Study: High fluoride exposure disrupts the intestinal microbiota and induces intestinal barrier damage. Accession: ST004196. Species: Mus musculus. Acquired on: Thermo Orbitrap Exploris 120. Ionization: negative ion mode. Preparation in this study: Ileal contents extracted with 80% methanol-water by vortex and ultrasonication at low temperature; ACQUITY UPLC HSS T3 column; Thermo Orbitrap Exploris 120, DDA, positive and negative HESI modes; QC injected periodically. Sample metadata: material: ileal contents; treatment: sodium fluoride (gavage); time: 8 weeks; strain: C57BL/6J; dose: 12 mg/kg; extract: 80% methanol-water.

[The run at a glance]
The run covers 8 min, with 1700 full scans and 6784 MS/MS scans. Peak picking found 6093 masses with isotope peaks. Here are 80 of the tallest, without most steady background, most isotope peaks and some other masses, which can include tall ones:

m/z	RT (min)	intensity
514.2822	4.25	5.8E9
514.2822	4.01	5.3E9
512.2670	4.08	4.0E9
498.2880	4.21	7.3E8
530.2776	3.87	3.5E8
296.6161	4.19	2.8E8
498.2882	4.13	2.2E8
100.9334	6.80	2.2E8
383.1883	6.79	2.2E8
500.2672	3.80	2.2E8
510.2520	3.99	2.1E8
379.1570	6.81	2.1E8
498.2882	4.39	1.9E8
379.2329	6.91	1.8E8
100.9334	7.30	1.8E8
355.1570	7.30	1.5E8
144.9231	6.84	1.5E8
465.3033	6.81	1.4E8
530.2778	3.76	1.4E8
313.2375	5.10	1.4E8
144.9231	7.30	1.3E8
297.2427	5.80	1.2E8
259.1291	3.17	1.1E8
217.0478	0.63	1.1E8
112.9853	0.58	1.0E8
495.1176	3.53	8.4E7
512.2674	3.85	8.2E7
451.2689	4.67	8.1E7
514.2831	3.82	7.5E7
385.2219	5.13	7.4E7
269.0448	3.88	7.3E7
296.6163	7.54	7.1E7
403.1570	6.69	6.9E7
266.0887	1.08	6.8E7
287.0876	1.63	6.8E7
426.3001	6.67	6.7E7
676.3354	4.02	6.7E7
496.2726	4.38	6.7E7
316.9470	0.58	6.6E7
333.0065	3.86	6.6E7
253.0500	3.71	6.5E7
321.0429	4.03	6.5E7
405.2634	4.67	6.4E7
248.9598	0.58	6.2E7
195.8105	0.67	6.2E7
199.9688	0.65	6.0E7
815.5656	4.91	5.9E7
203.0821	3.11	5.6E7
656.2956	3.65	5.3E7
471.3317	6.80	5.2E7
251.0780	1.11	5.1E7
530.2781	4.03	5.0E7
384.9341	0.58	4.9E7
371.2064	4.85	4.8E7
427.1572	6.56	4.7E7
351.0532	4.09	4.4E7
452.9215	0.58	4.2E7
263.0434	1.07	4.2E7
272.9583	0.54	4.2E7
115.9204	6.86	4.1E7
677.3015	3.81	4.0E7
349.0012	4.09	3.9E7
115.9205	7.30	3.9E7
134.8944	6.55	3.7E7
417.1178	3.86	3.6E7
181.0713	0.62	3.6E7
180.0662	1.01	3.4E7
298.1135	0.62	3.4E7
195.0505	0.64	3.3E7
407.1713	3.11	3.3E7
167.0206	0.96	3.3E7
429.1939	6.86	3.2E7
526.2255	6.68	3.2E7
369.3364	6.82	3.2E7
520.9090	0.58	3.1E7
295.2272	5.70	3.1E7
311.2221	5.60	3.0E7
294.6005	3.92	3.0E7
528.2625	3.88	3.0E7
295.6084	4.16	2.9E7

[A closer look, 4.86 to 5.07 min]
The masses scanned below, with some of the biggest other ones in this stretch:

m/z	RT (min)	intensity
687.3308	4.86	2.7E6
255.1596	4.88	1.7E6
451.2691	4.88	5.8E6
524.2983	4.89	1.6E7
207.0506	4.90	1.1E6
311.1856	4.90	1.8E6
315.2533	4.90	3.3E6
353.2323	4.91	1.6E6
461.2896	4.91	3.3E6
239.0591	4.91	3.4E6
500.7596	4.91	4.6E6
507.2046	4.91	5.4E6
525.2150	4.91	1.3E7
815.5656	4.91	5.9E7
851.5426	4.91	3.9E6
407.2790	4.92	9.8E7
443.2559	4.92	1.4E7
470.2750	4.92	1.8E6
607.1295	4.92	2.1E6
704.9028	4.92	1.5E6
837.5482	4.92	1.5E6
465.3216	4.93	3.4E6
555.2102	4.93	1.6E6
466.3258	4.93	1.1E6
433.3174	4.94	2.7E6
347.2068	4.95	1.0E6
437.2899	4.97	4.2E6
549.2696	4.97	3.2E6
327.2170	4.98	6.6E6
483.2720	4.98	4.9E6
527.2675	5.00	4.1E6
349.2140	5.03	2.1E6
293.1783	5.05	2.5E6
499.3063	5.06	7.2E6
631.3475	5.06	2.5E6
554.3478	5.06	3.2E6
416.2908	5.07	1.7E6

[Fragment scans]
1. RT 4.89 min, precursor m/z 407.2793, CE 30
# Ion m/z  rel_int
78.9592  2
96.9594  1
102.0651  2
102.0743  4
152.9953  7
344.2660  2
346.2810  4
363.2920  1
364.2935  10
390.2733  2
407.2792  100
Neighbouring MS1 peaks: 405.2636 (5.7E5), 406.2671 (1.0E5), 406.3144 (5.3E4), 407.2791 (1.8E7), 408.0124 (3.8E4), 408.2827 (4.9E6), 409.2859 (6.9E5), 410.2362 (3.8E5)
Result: Best ion formula, uncertain: C24H39O5-. Possibly formed in the source.

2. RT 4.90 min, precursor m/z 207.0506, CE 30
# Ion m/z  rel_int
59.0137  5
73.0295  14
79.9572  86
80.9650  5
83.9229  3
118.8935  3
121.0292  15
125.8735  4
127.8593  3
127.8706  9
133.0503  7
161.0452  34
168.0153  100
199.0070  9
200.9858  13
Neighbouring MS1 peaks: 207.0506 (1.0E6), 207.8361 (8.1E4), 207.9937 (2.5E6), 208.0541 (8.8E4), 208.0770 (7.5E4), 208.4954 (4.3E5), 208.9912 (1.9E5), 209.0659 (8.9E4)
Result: Neutral losses: CH2O2 to 161.0452. Assigned ions: 161.0452 C6H9O5-, 73.0295 C3H5O2-. Ion formula C7H11O7-; adduct and structure open. Much of the strong signal is not assigned to this ion.

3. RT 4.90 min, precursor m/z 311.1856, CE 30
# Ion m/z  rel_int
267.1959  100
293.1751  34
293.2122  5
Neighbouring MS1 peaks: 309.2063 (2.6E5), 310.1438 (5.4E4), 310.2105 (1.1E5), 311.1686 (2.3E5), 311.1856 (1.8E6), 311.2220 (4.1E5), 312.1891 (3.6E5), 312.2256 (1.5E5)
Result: Fragments: 293.1751 C17H25O4-, 267.1959 C16H27O3-. Likely formula C17H28O5 ([M-H]-, ion C17H27O5-).
Structure candidates for C17H28O5 [M-H]-, most likely first:
11-(2-hydroxy-3,4-dimethyl-5-oxofuran-2-yl)undecanoic acid, CC1=C(C)C(O)(CCCCCCCCCCC(=O)O)OC1=O (0.35)
other (0.65)

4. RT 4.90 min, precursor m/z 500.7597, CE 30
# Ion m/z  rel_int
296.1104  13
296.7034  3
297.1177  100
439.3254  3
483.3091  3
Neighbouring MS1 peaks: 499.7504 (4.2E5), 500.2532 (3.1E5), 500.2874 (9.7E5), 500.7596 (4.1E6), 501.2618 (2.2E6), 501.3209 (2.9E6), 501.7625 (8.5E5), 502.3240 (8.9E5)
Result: Reads as multiply charged ion. Another ion of the same compound would help confirm this. The spectrum may be mixed.

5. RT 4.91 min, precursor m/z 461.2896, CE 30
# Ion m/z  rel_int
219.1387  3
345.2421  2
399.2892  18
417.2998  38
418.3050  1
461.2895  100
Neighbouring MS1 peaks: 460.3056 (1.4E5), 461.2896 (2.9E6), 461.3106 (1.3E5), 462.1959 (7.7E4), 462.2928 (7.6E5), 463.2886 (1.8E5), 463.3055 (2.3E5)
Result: Fragment formulas: 417.2998 C26H41O4-, 399.2892 C26H39O3-, 345.2421 C22H33O3-, 219.1387 C14H19O2-. Likely formula C27H42O6 ([M-H]-, ion C27H41O6-).

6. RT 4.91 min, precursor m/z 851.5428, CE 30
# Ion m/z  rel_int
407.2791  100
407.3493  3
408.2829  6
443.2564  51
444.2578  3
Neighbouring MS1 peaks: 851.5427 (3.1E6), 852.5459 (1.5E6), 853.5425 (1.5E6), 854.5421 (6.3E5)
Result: Ion formula C48H80ClO10-; adduct and structure open. Another ion of the same compound would help confirm this.

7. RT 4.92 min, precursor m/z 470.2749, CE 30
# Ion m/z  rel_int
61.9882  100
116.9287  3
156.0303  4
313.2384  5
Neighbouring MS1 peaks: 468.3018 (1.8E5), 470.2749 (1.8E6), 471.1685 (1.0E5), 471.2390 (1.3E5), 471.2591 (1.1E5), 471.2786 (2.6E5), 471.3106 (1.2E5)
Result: Comes out with scan 1, and together they fit one molecule, C24H40O5, as [M-H]- there and [M+NO3]- here. That would make the ion C24H40NO8-.

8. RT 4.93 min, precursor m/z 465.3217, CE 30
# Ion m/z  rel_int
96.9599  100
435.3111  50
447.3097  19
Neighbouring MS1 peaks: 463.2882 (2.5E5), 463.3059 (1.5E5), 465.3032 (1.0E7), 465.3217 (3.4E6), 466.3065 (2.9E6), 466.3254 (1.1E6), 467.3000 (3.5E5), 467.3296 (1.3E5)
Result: Neutral losses: CH2O to 435.3111. Best ion formula, uncertain: C27H45O6-. A better scan would help confirm this. The spectrum may be mixed.

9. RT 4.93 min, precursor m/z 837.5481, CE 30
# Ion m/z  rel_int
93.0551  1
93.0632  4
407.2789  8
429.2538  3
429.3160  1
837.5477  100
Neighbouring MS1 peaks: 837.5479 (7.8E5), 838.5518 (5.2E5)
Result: Comes out with scan 1, and the two masses fit one molecule, C24H40O5, as [M-H]- there and [2M+Na-2H]- here. The ion is then C48H78NaO10-.

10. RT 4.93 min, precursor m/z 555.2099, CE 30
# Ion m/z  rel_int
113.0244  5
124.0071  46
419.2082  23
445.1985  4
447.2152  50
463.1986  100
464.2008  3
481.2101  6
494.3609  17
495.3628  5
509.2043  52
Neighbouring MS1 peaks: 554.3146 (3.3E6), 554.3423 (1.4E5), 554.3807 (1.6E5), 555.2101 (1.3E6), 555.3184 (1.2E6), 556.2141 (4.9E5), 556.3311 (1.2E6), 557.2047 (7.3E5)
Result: Neutral losses: CH2O2 to 509.2043. Candidate ion formulas, none certain: C28H35N4O4S2-, score 0.09.

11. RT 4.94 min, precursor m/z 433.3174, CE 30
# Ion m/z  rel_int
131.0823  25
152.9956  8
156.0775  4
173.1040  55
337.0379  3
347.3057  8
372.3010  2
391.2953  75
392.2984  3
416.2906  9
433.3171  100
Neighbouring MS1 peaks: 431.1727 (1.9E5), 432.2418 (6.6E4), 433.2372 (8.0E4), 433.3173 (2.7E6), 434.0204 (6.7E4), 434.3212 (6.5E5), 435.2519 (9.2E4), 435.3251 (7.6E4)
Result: Neutral losses: NH3 to 416.2906. Fragments: 391.2953 C23H39N2O3-, 173.1040 C6H13N4O2-. A weak lead: FA 18:3 amide of arginine, C24H42N4O3, [M-H]-.

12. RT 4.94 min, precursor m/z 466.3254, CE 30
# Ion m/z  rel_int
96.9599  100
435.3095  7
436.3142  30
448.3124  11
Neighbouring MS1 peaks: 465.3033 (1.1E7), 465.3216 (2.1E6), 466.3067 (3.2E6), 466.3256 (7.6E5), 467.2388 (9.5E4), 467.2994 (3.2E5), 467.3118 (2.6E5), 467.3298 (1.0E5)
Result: Best ion formula, uncertain: C27H45O6-. The selected precursor is its M+1 isotope peak. The spectrum may be mixed.

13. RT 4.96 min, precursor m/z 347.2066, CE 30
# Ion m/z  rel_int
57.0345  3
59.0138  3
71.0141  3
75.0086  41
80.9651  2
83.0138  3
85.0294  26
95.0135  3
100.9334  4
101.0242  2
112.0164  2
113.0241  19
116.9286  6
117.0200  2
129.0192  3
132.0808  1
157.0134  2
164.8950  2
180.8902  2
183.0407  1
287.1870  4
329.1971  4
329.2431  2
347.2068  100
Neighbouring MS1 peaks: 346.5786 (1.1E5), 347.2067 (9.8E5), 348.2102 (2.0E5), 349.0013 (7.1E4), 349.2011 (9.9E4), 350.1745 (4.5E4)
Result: Fragments: 329.1971 C17H29O6-, 113.0241 C5H5O3-, 85.0294 C4H5O2-, 75.0086 C2H3O3-. Likely formula C17H32O7 ([M-H]-, ion C17H31O7-).

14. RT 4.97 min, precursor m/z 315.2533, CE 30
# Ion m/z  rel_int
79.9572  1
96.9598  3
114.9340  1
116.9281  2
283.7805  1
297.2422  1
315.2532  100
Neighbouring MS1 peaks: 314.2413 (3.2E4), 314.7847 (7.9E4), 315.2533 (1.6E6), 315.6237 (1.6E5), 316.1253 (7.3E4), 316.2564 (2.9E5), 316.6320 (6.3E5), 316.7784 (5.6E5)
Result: Neutral losses: H2O to 297.2422. Likely formula C18H36O4 ([M-H]-, ion C18H35O4-).

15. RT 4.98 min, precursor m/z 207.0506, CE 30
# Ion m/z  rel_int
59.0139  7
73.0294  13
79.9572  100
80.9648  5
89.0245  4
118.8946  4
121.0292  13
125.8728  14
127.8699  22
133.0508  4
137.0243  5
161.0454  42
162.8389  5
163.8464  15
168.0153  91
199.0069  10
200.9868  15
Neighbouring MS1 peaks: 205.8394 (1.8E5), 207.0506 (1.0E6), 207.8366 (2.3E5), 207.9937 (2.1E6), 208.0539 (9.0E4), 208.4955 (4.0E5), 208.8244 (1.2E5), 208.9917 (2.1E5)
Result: Neutral losses: CH2O2 to 161.0454. Ion formula C7H11O7-; adduct and structure open. Much of the strong signal is not assigned to this ion.

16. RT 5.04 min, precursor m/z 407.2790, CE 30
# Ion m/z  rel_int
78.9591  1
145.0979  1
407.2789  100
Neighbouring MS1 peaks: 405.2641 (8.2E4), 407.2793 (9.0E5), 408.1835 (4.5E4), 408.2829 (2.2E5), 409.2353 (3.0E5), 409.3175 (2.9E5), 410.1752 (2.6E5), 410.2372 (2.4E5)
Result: Best ion formula, uncertain: C24H39O5-. A better scan would help confirm this.

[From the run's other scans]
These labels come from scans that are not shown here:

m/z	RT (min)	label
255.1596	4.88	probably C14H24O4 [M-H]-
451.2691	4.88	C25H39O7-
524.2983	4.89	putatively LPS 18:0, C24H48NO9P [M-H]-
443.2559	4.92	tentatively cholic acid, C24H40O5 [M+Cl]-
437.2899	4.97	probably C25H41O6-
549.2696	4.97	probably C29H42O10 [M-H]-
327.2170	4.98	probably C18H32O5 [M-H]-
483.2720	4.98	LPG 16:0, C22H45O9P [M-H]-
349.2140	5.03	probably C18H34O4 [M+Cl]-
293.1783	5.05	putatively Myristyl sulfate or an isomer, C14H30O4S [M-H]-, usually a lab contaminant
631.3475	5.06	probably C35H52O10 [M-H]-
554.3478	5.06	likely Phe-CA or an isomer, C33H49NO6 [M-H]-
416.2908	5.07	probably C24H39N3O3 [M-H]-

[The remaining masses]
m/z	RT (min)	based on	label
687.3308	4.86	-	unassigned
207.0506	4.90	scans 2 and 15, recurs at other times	probably C7H11O7- (the spectrum may be mixed) (perhaps background, or a peak's tail)
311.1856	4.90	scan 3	probably C17H28O5 [M-H]-
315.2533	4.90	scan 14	probably C18H36O4 [M-H]-
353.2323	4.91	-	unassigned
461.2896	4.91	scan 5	probably C27H42O6 [M-H]-
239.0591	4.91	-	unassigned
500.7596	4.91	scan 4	probably a multiply charged ion
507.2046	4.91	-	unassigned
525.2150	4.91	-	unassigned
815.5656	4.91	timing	probably [2M-H]- of the molecule that gives 443.2559 (tentatively cholic acid)
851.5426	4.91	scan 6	probably C48H80ClO10-
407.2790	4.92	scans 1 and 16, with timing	probably [M-H]- of the molecule that gives 443.2559 (tentatively cholic acid)
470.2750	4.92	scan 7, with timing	probably [M+NO3]- of the molecule that gives 443.2559 (tentatively cholic acid)
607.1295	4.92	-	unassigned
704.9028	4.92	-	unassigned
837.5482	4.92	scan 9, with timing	probably [2M+Na-2H]- of the molecule that gives 443.2559 (tentatively cholic acid)
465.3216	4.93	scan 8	tentatively C27H45O6- (the spectrum may be mixed)
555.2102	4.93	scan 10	unassigned
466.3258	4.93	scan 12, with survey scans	probably an isotope peak of 465.3216
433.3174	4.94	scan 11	tentatively FA 18:3 amide of arginine, C24H42N4O3 [M-H]-
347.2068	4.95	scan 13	probably C17H32O7 [M-H]-
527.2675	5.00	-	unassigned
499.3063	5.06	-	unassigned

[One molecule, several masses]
- At 4.92 min, 5 masses probably come from one molecule, tentatively cholic acid (C24H40O5): 443.2559 [M+Cl]-, 407.2790 [M-H]-, 470.2750 [M+NO3]-, 815.5656 [2M-H]- and 837.5482 [2M+Na-2H]-.